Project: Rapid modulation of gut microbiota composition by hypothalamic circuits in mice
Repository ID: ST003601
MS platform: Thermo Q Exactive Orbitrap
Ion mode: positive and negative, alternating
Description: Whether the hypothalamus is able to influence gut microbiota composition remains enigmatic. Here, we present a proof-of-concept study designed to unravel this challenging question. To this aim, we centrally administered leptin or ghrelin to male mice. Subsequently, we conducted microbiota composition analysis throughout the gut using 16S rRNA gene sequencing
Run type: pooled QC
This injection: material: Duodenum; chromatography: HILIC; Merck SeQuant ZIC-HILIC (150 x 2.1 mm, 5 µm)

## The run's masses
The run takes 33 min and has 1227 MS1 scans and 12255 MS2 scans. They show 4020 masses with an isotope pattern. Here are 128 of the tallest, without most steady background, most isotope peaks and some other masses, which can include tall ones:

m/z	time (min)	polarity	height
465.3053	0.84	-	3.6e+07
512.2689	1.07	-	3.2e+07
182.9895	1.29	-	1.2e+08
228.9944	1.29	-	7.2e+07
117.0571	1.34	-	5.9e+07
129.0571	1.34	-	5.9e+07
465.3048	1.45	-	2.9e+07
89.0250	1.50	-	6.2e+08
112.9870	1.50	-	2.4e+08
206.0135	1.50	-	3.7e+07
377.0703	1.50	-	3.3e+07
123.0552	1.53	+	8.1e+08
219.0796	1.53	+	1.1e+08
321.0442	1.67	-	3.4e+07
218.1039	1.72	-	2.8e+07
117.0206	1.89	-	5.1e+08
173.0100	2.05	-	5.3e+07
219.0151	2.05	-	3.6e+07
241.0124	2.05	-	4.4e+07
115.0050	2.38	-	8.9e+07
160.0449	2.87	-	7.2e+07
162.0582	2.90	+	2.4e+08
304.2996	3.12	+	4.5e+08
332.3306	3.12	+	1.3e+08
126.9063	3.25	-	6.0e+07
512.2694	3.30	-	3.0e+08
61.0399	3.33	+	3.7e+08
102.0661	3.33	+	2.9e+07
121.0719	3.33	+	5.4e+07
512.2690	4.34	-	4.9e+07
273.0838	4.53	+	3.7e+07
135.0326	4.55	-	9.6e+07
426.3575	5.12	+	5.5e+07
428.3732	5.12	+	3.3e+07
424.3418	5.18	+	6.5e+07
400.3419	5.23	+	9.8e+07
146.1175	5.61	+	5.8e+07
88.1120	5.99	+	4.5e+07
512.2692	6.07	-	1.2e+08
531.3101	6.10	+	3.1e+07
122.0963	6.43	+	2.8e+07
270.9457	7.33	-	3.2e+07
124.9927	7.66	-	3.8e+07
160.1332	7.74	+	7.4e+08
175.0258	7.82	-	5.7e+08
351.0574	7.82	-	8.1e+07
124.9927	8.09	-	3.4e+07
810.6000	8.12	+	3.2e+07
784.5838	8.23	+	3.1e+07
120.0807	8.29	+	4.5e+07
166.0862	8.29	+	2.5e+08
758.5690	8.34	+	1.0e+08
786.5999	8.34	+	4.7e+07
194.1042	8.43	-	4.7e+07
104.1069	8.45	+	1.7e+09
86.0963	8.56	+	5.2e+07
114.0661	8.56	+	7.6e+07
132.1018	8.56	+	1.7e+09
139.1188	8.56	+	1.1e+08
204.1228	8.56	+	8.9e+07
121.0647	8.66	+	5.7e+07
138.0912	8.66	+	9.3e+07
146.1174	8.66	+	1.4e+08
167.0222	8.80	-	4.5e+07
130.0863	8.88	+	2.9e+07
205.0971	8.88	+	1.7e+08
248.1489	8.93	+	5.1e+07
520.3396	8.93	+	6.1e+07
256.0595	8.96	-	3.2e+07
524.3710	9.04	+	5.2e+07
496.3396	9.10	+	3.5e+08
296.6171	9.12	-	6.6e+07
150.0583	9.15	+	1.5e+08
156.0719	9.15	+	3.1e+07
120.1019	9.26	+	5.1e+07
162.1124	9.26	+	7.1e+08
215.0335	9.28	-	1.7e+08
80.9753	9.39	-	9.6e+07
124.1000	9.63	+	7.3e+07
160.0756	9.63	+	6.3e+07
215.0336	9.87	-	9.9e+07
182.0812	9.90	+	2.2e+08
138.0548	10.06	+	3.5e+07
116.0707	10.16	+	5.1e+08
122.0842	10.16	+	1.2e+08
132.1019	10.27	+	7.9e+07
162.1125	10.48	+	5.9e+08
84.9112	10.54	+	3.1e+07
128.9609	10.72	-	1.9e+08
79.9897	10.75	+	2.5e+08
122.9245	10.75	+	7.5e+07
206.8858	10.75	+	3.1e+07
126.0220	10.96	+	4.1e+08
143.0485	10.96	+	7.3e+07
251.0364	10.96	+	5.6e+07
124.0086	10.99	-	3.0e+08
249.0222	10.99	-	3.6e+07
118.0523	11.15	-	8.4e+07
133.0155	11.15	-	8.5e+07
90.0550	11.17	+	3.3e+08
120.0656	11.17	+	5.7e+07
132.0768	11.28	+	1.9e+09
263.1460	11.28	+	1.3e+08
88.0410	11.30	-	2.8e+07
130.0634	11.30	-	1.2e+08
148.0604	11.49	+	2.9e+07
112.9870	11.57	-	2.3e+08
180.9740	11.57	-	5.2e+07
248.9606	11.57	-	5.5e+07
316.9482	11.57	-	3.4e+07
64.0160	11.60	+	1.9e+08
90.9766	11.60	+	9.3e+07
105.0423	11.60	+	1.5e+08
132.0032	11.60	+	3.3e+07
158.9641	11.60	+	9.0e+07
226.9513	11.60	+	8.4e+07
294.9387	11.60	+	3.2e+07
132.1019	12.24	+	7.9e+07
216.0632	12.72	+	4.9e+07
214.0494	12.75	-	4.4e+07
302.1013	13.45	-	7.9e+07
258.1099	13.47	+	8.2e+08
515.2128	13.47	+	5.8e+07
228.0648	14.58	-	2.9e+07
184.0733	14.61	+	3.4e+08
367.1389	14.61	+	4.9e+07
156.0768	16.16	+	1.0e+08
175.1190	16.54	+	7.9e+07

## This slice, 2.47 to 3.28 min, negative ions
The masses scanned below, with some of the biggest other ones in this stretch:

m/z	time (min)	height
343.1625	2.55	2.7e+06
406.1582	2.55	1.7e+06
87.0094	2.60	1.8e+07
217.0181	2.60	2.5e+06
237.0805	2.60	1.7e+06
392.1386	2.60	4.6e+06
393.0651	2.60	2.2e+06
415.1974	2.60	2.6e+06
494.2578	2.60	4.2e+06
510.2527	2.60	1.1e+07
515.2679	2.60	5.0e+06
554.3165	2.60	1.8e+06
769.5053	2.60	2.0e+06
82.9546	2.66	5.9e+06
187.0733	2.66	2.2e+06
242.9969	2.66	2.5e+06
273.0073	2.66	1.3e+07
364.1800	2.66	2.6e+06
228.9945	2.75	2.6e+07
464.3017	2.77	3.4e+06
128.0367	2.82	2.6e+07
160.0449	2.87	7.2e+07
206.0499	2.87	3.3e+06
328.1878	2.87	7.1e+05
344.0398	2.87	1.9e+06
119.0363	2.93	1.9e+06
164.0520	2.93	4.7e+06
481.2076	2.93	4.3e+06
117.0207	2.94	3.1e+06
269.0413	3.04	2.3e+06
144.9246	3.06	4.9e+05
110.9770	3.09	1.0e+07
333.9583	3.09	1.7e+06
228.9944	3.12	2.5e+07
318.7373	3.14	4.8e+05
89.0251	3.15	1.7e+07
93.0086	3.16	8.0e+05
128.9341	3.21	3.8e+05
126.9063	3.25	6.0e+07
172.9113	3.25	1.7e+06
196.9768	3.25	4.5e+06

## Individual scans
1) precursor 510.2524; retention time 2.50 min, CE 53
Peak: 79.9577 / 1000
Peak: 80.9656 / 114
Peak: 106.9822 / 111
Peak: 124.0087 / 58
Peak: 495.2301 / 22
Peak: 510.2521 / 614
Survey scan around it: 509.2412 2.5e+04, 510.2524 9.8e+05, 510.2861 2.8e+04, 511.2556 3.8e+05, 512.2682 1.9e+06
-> Best ion formula, uncertain: C26H40NO7S-. Class: Steroids and steroid derivatives.
Peak assignments: m/z 80.9656 HO3S-; m/z 510.2521 precursor

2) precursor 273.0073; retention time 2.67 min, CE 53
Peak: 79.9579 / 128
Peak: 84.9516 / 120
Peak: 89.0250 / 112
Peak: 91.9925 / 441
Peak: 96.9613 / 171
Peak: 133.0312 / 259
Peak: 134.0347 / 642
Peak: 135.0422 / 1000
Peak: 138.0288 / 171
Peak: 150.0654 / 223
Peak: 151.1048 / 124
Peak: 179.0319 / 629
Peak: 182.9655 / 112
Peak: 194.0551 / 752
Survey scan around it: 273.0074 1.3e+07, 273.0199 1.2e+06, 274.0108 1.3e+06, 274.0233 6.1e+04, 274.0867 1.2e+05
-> Best ion formula, uncertain: C10H9O7S-. Some main peaks are unassigned, so the spectrum may be mixed.

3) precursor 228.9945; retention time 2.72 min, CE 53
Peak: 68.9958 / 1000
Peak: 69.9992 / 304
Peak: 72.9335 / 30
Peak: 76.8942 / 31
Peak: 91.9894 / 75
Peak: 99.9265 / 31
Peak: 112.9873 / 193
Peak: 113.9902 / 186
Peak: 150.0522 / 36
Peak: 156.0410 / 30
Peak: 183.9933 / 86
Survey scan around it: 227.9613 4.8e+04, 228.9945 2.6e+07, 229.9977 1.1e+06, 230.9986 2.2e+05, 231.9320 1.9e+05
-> Ion formula C4H3F6O4-; adduct and structure open. Class: Organooxygen compounds. This scan alone may not settle the call.
Peak assignments: m/z 68.9958 CF3- loss of C3H3F3O4

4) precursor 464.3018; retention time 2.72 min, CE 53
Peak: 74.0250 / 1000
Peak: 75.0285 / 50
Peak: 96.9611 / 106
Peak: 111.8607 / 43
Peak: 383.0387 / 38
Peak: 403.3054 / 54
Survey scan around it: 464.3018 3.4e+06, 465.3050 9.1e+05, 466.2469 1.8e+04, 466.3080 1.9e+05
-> Likely formula C26H43NO6 ([M-H]-, ion C26H42NO6-). Class: Steroids and steroid derivatives.
Peak assignments: m/z 74.0250 C2H4NO2-
Ranked candidates for C26H43NO6 [M-H]-: glycohyocholic acid, CC(CCC(=O)NCC(=O)O)C1CCC2C3C(O)C(O)C4CC(O)CCC4(C)C3CCC12C, p=8%; glycocholic acid, CC(CCC(=O)NCC(=O)O)C1CCC2C3C(O)CC4CC(O)CCC4(C)C3CC(O)C12C, p=5%; CC(CCC(=O)NCC(=O)O)C1CCC2C3CC(O)C4CC(O)CCC4(C)C3CC(O)C12C, p=4%; CC(CCC(=O)NCC(=O)O)C1CCC2C3(O)CCC4CC(O)CCC4(C)C3CC(O)C12C, p=3%; none of these, p=80%

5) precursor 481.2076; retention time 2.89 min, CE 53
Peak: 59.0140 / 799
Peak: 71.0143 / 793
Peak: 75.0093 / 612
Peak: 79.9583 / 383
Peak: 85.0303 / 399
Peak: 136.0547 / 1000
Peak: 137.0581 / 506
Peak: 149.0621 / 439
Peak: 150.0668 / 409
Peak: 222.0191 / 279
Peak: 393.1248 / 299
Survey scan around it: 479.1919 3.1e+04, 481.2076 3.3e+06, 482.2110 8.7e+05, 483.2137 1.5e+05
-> Best ion formula, uncertain: C24H33O10-. This scan alone may not settle the call.

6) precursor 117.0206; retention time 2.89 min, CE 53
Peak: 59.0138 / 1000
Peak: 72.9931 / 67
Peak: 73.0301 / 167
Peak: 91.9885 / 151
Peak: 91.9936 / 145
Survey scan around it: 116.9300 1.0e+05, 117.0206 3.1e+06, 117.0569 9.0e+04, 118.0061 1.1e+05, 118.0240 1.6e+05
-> Losses from the precursor: CO2 to 73.0301. Small ions: 73.0301 C3H5O2-, 72.9931 C2HO3-, 59.0138 C2H3O2-. Formula: undetermined. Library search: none.

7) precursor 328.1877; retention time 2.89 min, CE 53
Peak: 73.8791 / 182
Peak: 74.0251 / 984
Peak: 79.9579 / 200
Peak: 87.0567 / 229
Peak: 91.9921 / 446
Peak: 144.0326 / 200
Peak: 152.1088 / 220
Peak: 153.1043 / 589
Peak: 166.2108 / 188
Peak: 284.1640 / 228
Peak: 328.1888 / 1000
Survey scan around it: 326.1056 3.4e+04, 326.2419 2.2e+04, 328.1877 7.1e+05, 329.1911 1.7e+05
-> Small ions: 87.0567 C3H7N2O-, 74.0251 C2H4NO2-. Commonly read as 74.0251 (glycinate), though other structures fit. Formula: undetermined. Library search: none.

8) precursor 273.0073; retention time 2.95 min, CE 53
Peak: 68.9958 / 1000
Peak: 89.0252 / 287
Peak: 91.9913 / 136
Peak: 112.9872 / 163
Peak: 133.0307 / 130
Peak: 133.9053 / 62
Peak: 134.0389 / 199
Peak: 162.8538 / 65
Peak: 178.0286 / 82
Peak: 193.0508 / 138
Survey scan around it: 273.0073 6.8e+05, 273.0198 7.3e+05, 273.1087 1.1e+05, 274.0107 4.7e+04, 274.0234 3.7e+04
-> Likely formula C10H10O7S ([M-H]-, ion C10H9O7S-). Some main peaks are unassigned, so the spectrum may be mixed. The spectrum may be mixed.

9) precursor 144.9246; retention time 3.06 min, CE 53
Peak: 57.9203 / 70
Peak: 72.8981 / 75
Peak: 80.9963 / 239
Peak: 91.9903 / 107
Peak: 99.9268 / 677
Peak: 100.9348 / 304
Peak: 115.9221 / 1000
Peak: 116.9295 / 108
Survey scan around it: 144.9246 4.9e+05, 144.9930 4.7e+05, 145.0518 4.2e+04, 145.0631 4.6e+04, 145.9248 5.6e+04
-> Reads as inorganic or metal-containing ion. The spectrum may be mixed.

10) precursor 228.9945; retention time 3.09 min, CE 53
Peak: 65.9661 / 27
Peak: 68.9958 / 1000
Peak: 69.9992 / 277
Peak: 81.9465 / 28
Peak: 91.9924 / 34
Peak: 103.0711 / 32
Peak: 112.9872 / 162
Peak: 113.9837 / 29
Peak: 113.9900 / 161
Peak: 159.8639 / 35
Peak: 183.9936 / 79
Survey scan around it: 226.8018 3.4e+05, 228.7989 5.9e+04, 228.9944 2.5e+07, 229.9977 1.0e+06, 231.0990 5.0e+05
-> Ion formula C4H3F6O4-; adduct and structure open. Class: Organooxygen compounds. This scan alone may not settle the call.
Peak assignments: m/z 68.9958 CF3- loss of C3H3F3O4

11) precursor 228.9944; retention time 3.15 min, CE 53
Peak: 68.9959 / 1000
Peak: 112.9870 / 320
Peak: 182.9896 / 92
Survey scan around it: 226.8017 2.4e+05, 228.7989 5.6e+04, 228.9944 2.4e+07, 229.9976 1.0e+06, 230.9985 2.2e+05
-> Ion formula C4H3F6O4-; adduct and structure open. Class: Organooxygen compounds.
Peak assignments: m/z 68.9959 CF3- loss of C3H3F3O4; m/z 182.9896 C3HF6O2- loss of CH2O2

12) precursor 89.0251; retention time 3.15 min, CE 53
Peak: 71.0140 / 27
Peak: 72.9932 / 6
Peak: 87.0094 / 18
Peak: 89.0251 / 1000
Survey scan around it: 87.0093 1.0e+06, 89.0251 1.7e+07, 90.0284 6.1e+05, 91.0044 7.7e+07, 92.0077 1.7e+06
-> Likely formula C3H6O3 ([M-H]-, ion C3H5O3-).
Peak assignments: m/z 71.0140 C3H3O2- loss of H2O; m/z 72.9932 C2HO3- loss of CH4; m/z 89.0251 precursor
Ranked candidates for C3H6O3 [M-H]-: Lactic acid, CC(O)C(=O)O, p=24%; 1,1-dihydroxypropan-2-one, CC(=O)C(O)O, p=8%; Dihydroxyacetone, O=C(CO)CO, p=6%; prop-2-ene-1,1,2-triol, C=C(O)C(O)O, p=5%; 3,3-dihydroxypropanal, O=CCC(O)O, p=4%; none of these, p=53%

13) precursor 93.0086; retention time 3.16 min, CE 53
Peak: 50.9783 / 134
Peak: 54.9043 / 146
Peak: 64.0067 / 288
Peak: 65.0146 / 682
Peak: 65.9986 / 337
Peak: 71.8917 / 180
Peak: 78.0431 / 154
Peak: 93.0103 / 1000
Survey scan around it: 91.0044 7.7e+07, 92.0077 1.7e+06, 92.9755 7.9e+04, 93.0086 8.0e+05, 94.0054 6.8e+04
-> Losses from the precursor: HCN to 65.9986, CO to 65.0146. Formula: undetermined. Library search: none.

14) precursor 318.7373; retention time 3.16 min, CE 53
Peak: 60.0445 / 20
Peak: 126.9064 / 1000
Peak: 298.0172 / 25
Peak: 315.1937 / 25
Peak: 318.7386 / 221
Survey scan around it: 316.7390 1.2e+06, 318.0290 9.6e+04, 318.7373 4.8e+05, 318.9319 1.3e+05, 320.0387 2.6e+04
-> Reads as inorganic or metal-containing ion.

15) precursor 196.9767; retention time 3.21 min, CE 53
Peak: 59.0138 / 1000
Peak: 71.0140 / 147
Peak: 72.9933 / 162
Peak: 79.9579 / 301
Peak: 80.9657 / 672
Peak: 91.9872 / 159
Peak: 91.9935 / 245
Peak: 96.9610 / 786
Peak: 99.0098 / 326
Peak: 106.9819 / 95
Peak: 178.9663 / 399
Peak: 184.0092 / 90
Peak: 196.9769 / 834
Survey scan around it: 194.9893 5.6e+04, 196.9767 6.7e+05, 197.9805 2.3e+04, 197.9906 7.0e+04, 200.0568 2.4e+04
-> Losses from the precursor: H2O to 178.9663. Small ions: 72.9933 C2HO3-, 71.0140 C3H3O2-, 59.0138 C2H3O2-. Formula: undetermined. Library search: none.

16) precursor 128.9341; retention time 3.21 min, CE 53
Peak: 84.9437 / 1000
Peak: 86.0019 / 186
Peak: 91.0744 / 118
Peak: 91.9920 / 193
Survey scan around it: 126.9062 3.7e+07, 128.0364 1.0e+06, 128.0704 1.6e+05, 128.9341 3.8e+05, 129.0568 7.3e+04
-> Reads as inorganic or metal-containing ion. This scan alone may not settle the call.

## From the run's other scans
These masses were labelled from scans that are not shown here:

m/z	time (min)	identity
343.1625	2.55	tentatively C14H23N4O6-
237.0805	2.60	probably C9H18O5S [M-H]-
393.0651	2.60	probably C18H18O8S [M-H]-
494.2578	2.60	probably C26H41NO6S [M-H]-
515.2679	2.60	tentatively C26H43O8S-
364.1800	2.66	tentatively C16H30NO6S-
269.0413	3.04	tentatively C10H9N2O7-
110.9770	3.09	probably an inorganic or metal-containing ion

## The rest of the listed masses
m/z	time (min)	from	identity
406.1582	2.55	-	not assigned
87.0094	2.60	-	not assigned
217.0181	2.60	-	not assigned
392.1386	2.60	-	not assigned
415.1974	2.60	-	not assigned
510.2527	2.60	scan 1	tentatively C26H40NO7S-
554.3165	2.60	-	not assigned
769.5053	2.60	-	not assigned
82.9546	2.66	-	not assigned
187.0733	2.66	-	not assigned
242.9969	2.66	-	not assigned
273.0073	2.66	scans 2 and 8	probably C10H10O7S [M-H]- (the spectrum may be mixed)
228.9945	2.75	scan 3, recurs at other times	probably C4H3F6O4- (perhaps background, or a peak's tail)
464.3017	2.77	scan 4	probably C26H43NO6 [M-H]-
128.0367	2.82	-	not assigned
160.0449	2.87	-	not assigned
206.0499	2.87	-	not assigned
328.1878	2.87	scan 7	not assigned
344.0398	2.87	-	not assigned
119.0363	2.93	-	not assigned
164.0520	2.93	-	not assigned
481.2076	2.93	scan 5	tentatively C24H33O10-
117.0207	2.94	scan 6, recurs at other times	not assigned (perhaps background, or a peak's tail)
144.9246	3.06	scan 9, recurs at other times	probably an inorganic or metal-containing ion (perhaps background, or a peak's tail)
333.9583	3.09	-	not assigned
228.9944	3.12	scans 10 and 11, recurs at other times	probably C4H3F6O4- (perhaps background, or a peak's tail)
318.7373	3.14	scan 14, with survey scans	probably an isotope peak of 316.7391
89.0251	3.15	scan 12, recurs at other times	probably C3H6O3 [M-H]- (perhaps background, or a peak's tail)
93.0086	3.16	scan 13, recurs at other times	not assigned (perhaps background, or a peak's tail)
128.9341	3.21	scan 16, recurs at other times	probably an inorganic or metal-containing ion (perhaps background, or a peak's tail)
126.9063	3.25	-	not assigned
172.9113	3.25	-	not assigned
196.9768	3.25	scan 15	not assigned